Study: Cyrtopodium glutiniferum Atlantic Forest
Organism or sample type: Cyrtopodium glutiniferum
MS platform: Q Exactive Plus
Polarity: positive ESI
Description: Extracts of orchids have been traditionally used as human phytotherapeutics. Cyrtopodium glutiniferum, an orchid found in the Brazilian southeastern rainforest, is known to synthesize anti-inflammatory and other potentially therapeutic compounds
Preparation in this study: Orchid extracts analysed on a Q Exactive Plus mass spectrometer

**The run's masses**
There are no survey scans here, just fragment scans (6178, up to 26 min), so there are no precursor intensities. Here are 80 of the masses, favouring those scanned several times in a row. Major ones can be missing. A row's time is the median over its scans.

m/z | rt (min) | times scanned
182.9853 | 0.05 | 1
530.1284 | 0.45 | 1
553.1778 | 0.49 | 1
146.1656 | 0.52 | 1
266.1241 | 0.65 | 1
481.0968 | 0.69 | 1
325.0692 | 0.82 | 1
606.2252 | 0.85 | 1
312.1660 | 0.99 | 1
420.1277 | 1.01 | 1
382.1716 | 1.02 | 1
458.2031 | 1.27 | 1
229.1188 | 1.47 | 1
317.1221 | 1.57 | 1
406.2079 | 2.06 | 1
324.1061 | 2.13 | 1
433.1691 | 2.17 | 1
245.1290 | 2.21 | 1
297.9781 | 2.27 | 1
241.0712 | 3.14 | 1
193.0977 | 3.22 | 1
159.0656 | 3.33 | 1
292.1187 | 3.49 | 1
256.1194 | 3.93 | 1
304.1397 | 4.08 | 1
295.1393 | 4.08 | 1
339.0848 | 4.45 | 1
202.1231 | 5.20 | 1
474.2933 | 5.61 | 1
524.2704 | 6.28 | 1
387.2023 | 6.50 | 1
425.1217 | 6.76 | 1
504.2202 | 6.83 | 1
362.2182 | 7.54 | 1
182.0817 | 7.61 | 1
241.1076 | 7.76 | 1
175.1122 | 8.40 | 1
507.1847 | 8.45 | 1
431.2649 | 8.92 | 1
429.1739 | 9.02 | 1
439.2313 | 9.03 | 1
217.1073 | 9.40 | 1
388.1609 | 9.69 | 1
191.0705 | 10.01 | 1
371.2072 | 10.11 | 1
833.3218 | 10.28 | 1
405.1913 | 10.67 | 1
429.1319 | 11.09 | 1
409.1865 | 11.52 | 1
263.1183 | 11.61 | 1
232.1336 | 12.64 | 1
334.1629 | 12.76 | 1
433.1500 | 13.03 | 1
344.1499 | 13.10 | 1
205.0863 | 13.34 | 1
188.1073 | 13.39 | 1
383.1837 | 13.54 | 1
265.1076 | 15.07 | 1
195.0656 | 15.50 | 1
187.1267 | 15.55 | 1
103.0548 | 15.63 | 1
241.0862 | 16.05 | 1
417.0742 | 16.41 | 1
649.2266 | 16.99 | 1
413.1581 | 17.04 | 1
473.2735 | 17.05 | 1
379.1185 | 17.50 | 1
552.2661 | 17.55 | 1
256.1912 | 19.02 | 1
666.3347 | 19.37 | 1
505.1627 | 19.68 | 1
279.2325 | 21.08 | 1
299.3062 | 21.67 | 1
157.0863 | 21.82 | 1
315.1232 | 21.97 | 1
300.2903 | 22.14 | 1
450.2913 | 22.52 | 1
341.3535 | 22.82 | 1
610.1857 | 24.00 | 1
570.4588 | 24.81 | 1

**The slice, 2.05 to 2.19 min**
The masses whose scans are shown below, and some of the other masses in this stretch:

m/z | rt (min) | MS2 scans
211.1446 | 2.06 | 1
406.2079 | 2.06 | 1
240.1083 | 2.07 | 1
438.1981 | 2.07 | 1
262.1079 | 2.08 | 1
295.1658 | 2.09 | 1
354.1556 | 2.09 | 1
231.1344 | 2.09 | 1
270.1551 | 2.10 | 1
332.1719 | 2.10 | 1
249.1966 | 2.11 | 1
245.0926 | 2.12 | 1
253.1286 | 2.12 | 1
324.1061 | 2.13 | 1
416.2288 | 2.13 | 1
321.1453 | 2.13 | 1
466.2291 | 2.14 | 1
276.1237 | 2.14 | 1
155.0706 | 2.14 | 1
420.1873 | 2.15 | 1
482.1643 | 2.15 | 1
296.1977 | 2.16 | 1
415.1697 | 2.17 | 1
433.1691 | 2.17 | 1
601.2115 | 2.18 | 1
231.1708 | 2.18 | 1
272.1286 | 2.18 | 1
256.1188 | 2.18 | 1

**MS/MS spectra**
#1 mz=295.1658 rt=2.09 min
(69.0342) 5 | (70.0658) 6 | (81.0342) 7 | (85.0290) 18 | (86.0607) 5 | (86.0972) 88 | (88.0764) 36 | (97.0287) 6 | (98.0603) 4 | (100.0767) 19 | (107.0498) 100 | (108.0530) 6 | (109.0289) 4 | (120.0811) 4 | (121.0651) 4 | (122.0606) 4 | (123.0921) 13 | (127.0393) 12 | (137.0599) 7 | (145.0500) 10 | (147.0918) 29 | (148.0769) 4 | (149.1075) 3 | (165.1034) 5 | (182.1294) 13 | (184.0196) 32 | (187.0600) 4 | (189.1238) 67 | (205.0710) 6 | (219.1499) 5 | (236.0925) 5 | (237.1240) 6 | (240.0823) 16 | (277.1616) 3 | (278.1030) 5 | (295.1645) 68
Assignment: Tentative formulas, best first: C15H23N2O4+ 0.52. The first would be C15H22N2O4 as [M+H]+. Under C15H23N2O4+: fragment formulas: 237.1240 C12H17N2O3+, 236.0925 C12H14NO4+, 219.1499 C13H19N2O+, 189.1238 C8H17N2O3+, 165.1034 C9H13N2O+, 147.0918 C9H11N2+, 145.0500 C6H9O4+, 137.0599 C8H9O2+, 127.0393 C6H7O3+, 123.0921 C7H11N2+, 120.0811 C8H10N+, 109.0289 C6H5O2+, 107.0498 C7H7O+, 100.0767 C5H10NO+, 97.0287 C5H5O2+, 88.0764 C4H10NO+, 86.0972 C5H12N+, 86.0607 C4H8NO+, 85.0290 C4H5O2+, 81.0342 C5H5O+, 70.0658 C4H8N+, 69.0342 C4H5O+. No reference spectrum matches.

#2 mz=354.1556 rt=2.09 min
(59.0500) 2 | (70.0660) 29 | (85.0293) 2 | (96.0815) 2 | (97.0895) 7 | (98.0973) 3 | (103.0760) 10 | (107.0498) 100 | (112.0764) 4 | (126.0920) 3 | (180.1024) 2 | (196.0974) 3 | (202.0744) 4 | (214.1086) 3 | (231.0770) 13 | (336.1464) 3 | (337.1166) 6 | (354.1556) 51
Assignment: Tentative composition C17H24NO7+.
Peaks: 354.1556 C17H24NO7+ (precursor); 107.0498 C7H7O+; 103.0760 C5H11O2+; 70.0660 C4H8N+

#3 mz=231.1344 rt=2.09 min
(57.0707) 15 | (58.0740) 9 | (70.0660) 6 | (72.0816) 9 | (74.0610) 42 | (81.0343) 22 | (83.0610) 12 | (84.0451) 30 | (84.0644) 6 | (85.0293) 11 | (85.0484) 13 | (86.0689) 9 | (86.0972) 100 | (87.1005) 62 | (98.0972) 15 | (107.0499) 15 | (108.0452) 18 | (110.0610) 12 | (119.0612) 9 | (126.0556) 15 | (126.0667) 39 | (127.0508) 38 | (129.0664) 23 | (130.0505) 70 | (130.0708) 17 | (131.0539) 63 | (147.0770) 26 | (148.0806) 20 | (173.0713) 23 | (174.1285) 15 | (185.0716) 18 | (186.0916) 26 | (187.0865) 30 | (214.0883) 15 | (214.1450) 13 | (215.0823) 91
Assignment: Tentatively valerylglutamine, CCCCC(=O)NC(CCC(N)=O)C(=O)O or a related isomer (C10H18N2O4, [M+H]+).
Peaks: 147.0770 C5H11N2O3+ (loss of C5H8O); 130.0505 C5H8NO3+ (loss of C5H11NO); 129.0664 C5H9N2O2+ (loss of C5H10O2); 127.0508 C5H7N2O2+ (loss of C5H12O2); 126.0556 C6H8NO2+ (loss of C4H11NO2); 119.0612 C7H7N2+; 110.0610 C6H8NO+ (loss of C4H11NO3); 108.0452 C6H6NO+; 107.0499 C7H7O+; 98.0972 C6H12N+ (loss of C4H7NO4); 86.0972 C5H12N+ (loss of C5H7NO4); 85.0293 C4H5O2+ (loss of C6H14N2O2); 84.0451 C4H6NO+ (loss of C6H13NO3); 83.0610 C4H7N2+ (loss of C6H12O4); 81.0343 C5H5O+ (loss of C5H14N2O3); 74.0610 C3H8NO+ (loss of C7H11NO3); 72.0816 C4H10N+ (loss of C6H9NO4); 70.0660 C4H8N+ (loss of C6H11NO4); 57.0707 C4H9+ (loss of C6H10N2O4)

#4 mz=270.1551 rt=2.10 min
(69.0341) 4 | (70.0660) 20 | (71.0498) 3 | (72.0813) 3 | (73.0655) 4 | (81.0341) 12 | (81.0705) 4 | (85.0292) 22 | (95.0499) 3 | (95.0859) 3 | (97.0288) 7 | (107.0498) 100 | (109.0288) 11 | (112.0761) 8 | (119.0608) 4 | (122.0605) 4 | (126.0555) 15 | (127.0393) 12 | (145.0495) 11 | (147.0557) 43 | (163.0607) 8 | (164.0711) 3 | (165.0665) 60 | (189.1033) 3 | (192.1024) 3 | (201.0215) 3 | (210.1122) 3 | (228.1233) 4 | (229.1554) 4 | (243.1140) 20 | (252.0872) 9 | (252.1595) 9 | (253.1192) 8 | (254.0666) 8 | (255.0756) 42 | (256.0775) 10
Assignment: Tentative composition C10H24NO7+.
Peaks: 145.0495 C6H9O4+; 127.0393 C6H7O3+; 109.0288 C6H5O2+; 107.0498 C7H7O+; 97.0288 C5H5O2+; 85.0292 C4H5O2+; 81.0705 C6H9+; 81.0341 C5H5O+

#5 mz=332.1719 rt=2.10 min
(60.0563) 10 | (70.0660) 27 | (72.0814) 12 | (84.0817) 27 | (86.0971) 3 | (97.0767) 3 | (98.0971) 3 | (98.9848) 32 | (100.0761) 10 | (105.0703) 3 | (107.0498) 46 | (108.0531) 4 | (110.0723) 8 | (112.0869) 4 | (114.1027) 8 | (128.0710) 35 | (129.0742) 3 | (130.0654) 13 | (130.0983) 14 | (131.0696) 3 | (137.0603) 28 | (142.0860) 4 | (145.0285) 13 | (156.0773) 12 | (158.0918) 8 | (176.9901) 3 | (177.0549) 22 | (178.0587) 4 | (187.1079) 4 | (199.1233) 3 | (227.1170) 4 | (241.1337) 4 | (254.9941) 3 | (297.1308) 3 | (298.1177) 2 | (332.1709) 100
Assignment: By mass alone: 156.0773 C6H10N3O2+, 130.0983 C5H12N3O+, 130.0654 C9H8N+, 128.0710 C6H10NO2+, 114.1027 C5H12N3+, 110.0723 C5H8N3+, 107.0498 C7H7O+, 105.0703 C8H9+, 100.0761 C5H10NO+, 98.0971 C6H12N+, 97.0767 C5H9N2+, 86.0971 C5H12N+, 84.0817 C5H10N+, 72.0814 C4H10N+. Commonly read as 130.0654 (indole methylene), 110.0723 (histidine immonium), 84.0817 (lysine or pipecolate immonium), though other structures fit. No formula scored well. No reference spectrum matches.

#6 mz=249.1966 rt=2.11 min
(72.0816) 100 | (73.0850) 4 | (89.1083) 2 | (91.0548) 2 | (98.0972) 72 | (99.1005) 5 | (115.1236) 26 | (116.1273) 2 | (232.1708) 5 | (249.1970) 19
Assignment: C15H25N2O+; most likely C15H24N2O as [M+H]+. No structure assigned.
Peaks: 249.1970 C15H25N2O+ (precursor); 232.1708 C15H22NO+ (loss of NH3); 115.1236 C6H15N2+ (loss of C9H10O); 98.0972 C6H12N+ (loss of C9H13NO); 72.0816 C4H10N+ (loss of C11H15NO)

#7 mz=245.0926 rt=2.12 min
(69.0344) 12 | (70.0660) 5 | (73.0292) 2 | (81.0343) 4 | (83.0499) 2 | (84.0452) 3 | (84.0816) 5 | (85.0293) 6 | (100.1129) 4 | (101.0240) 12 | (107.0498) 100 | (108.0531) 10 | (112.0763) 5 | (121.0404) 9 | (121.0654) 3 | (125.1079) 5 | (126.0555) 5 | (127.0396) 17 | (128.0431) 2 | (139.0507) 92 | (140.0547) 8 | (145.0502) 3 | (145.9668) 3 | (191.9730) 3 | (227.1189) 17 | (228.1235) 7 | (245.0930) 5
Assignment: C13H13N2O3+; most likely C13H12N2O3 as [M+H]+. No structure assigned.
Peaks: 245.0930 C13H13N2O3+ (precursor); 139.0507 C6H7N2O2+ (loss of C7H6O); 127.0396 C6H7O3+ (loss of C7H6N2); 126.0555 C6H8NO2+ (loss of C7H5NO); 121.0404 C6H5N2O+ (loss of C7H8O2); 107.0498 C7H7O+ (loss of C6H6N2O2); 101.0240 C4H5O3+ (loss of C9H8N2); 85.0293 C4H5O2+ (loss of C9H8N2O); 70.0660 C4H8N+ (loss of C9H5NO3); 69.0344 C4H5O+ (loss of C9H8N2O2)

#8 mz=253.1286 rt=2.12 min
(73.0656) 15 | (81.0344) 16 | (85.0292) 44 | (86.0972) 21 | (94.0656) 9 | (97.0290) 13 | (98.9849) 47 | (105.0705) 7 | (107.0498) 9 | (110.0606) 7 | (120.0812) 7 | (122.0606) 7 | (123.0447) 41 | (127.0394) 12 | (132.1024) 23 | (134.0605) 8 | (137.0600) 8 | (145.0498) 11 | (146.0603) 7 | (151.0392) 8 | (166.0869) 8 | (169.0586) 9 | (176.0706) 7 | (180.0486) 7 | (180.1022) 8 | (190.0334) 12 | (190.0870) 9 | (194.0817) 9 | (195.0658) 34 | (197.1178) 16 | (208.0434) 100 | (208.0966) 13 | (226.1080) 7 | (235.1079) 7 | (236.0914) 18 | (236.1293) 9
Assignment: Precursor loses C6H12O6 to 73.0656. By mass alone: 132.1024 C6H14NO2+, 122.0606 C7H8NO+, 120.0812 C8H10N+, 110.0606 C6H8NO+, 94.0656 C6H8N+, 86.0972 C5H12N+, 73.0656 C4H9O+. Commonly read as 86.0972 (leucine or isoleucine immonium), though other structures fit. No formula scored well. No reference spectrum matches.

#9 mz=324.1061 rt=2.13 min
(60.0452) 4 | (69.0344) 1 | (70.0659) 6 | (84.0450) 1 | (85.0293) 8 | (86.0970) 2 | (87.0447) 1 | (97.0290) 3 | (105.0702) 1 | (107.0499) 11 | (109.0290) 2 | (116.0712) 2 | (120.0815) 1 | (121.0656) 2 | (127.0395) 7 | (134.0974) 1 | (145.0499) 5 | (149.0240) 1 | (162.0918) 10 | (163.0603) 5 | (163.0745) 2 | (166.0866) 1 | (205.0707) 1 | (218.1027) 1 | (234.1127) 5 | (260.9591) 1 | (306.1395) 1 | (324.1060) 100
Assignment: C13H19NNaO7+; most likely C13H19NO7 as [M+Na]+. No structure assigned. This ion alone may not settle the call.
Peaks: 324.1060 C13H19NNaO7+ (precursor); 218.1027 C9H16NO5+ (loss of C4H3NaO2); 166.0866 C9H12NO2+ (loss of C4H7NaO5); 163.0745 C8H12NaO2+ (loss of C5H7NO5); 163.0603 C6H11O5+ (loss of C7H8NNaO2); 162.0918 C10H12NO+ (loss of C3H7NaO6); 149.0240 C8H5O3+; 145.0499 C6H9O4+ (loss of C7H10NNaO3); 134.0974 C9H12N+ (loss of C4H7NaO7); 127.0395 C6H7O3+ (loss of C7H12NNaO4); 121.0656 C8H9O+; 120.0815 C8H10N+; 116.0712 C5H10NO2+; 109.0290 C6H5O2+; 107.0499 C7H7O+; 105.0702 C8H9+; 97.0290 C5H5O2+; 87.0447 C4H7O2+; 86.0970 C5H12N+; 85.0293 C4H5O2+; 84.0450 C4H6NO+; 70.0659 C4H8N+; 69.0344 C4H5O+; 60.0452 C2H6NO+

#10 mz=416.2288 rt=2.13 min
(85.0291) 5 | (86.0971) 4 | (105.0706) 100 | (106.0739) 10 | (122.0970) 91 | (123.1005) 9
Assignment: By mass alone: 122.0970 C8H12N+, 105.0706 C8H9+. No formula scored well. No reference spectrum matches.

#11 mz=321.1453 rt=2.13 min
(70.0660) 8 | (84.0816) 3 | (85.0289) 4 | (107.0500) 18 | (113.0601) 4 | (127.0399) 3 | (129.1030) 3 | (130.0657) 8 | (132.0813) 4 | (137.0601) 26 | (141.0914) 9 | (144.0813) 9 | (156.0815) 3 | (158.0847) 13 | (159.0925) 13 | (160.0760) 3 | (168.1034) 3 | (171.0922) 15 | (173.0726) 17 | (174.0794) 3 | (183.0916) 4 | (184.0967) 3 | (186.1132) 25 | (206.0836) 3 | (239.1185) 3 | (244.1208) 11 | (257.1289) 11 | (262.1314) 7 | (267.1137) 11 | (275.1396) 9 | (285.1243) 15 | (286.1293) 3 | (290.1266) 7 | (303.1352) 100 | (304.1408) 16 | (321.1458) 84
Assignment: C16H21N2O5+; most likely C16H20N2O5 as [M+H]+. No structure assigned. A better scan would help confirm this.
Peaks: 321.1458 C16H21N2O5+ (precursor); 303.1352 C16H19N2O4+ (loss of H2O); 285.1243 C16H17N2O3+ (loss of 2 H2O); 275.1396 C15H19N2O3+ (loss of CH2O2); 267.1137 C16H15N2O2+ (loss of 3 H2O); 257.1289 C15H17N2O2+ (loss of CH2O2 + H2O); 186.1132 C9H16NO3+ (loss of C7H5NO2); 173.0726 C10H9N2O+ (loss of C6H12O4); 171.0922 C11H11N2+ (loss of C5H10O5); 159.0925 C10H11N2+ (loss of C6H10O5); 158.0847 C10H10N2+•; 144.0813 C10H10N+ (loss of C6H11NO5); 141.0914 C8H13O2+ (loss of C8H8N2O3); 137.0601 C8H9O2+ (loss of C8H12N2O3); 132.0813 C9H10N+ (loss of C7H11NO5); 130.0657 C9H8N+ (loss of C7H13NO5); 107.0500 C7H7O+; 85.0289 C4H5O2+; 70.0660 C4H8N+

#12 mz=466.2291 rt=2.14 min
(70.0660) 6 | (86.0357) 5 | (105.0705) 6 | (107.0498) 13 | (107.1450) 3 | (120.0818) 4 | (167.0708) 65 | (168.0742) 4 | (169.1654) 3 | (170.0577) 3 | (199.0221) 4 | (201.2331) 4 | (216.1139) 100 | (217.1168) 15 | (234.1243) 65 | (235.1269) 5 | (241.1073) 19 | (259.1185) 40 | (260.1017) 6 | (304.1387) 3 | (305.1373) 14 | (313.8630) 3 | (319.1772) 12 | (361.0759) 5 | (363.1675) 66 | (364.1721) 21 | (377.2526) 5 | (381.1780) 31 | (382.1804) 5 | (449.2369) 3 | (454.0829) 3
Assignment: By mass alone: 107.0498 C7H7O+, 105.0705 C8H9+. No formula scored well. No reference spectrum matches.

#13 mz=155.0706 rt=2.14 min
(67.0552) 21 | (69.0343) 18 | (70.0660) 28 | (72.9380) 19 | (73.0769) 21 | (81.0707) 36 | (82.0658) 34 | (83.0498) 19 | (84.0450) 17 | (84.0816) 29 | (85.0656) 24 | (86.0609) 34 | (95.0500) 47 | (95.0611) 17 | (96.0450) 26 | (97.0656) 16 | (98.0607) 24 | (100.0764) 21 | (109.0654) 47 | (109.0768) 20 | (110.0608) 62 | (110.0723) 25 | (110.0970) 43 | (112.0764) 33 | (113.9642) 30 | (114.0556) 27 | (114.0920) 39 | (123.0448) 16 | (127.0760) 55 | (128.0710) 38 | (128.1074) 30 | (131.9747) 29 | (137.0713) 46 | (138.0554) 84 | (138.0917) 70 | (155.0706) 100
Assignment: Precursor loses CO to 127.0760, CH2O2 to 109.0654, C2H4O2 to 95.0500, C2H2O3 to 81.0707. By mass alone: 127.0760 C7H11O2+, 123.0448 C7H7O2+, 114.0556 C5H8NO2+, 110.0723 C5H8N3+, 110.0608 C6H8NO+, 109.0768 C6H9N2+, 109.0654 C7H9O+, 98.0607 C5H8NO+, 97.0656 C6H9O+, 96.0450 C5H6NO+, 95.0611 C5H7N2+, 95.0500 C6H7O+, 86.0609 C4H8NO+, 85.0656 C5H9O+, 84.0450 C4H6NO+, 83.0498 C5H7O+, 82.0658 C5H8N+, 81.0707 C6H9+, 73.0769 C3H9N2+, 69.0343 C4H5O+. Commonly read as 110.0723 (histidine immonium), 84.0450 (glutamate or glutamine fragment), though other structures fit. No formula scored well. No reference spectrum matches.

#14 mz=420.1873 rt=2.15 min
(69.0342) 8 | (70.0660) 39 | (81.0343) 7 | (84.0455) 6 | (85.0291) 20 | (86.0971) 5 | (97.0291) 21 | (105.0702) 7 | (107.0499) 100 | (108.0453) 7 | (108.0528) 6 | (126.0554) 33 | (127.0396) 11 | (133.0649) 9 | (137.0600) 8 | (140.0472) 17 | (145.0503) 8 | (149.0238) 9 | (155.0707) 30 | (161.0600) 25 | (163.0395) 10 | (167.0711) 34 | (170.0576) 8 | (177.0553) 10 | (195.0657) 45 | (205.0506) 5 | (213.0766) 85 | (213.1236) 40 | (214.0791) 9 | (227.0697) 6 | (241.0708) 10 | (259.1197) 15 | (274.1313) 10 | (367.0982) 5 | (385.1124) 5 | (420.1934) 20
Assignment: Tentative composition C18H30NO10+.
Peaks: 420.1934 C18H30NO10+ (precursor); 259.1197 C12H19O6+ (loss of C6H11NO4); 213.0766 C10H13O5+; 205.0506 C11H9O4+; 195.0657 C10H11O4+; 177.0553 C10H9O3+; 167.0711 C9H11O3+; 163.0395 C9H7O3+; 161.0600 C10H9O2+; 155.0707 C8H11O3+; 149.0238 C8H5O3+; 145.0503 C6H9O4+; 140.0472 C7H8O3+•; 137.0600 C8H9O2+; 133.0649 C9H9O+; 127.0396 C6H7O3+; 107.0499 C7H7O+; 105.0702 C8H9+; 97.0291 C5H5O2+; 85.0291 C4H5O2+; 81.0343 C5H5O+; 69.0342 C4H5O+

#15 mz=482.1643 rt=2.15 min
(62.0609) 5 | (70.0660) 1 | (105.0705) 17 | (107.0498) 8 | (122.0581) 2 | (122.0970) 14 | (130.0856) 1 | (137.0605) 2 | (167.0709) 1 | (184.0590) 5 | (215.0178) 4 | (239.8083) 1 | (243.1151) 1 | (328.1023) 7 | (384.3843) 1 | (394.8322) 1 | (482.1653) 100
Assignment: Tentative formulas, best first: C20H29NNaO11+ 0.78. The first would be C20H29NO11 as [M+Na]+. Under C20H29NNaO11+: fragments: 328.1023 C12H19NNaO8+, 215.0178 C6H8NaO7+, 184.0590 C6H11NNaO4+, 167.0709 C9H11O3+, 137.0605 C8H9O2+, 122.0970 C8H12N+, 122.0581 C5H9NNaO+, 107.0498 C7H7O+, 105.0705 C8H9+, 70.0660 C4H8N+, 62.0609 C2H8NO+. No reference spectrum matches.

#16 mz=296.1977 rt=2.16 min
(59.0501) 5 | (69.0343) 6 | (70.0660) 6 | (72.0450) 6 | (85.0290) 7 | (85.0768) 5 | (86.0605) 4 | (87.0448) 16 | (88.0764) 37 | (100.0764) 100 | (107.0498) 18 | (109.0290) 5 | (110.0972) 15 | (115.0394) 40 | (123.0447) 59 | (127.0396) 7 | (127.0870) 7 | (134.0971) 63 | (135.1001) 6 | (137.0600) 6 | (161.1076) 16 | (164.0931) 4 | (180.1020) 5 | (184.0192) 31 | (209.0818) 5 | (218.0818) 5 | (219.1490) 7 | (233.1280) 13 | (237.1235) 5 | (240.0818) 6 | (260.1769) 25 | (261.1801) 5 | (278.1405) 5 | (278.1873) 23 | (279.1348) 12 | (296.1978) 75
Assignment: Composition C15H26N3O3+; not identified further.
Peaks: 296.1978 C15H26N3O3+ (precursor); 278.1873 C15H24N3O2+ (loss of H2O); 260.1769 C15H22N3O+ (loss of 2 H2O); 180.1020 C10H14NO2+ (loss of C5H12N2O); 161.1076 C10H13N2+ (loss of C5H13NO3); 137.0600 C8H9O2+ (loss of C7H17N3O); 134.0971 C9H12N+ (loss of C6H14N2O3); 127.0870 C6H11N2O+ (loss of C9H15NO2); 127.0396 C6H7O3+ (loss of C9H19N3); 123.0447 C7H7O2+ (loss of C8H19N3O); 115.0394 C5H7O3+ (loss of C10H19N3); 110.0972 C7H12N+ (loss of C8H14N2O3); 109.0290 C6H5O2+ (loss of C9H21N3O); 107.0498 C7H7O+ (loss of C8H19N3O2); 100.0764 C5H10NO+ (loss of C10H16N2O2); 88.0764 C4H10NO+; 87.0448 C4H7O2+; 86.0605 C4H8NO+; 85.0768 C4H9N2+; 85.0290 C4H5O2+; 72.0450 C3H6NO+; 70.0660 C4H8N+; 69.0343 C4H5O+; 59.0501 C3H7O+

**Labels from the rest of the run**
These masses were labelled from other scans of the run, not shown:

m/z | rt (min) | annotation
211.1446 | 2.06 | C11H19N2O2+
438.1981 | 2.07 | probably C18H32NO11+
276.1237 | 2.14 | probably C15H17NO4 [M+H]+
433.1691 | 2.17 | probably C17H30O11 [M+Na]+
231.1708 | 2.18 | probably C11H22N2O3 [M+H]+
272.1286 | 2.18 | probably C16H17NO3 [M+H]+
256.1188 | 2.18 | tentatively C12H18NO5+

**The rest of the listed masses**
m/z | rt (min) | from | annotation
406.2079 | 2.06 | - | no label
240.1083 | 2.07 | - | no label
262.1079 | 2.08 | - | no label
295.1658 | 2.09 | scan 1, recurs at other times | no label (perhaps background, or a peak's tail)
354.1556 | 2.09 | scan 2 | tentatively C17H24NO7+
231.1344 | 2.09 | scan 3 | tentatively valerylglutamine or an isomer, C10H18N2O4 [M+H]+
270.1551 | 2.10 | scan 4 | tentatively C10H24NO7+
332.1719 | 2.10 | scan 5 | no label
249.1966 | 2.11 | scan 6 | probably C15H24N2O [M+H]+
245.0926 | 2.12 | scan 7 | probably C13H12N2O3 [M+H]+
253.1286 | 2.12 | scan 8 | no label
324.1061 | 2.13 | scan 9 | probably C13H19NO7 [M+Na]+
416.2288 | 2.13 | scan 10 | no label
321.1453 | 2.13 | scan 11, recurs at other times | probably C16H20N2O5 [M+H]+ (perhaps background, or a peak's tail)
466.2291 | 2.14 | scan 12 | no label
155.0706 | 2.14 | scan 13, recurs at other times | no label (perhaps background, or a peak's tail)
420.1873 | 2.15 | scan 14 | tentatively C18H30NO10+
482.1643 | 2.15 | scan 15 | no label
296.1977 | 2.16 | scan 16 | C15H26N3O3+
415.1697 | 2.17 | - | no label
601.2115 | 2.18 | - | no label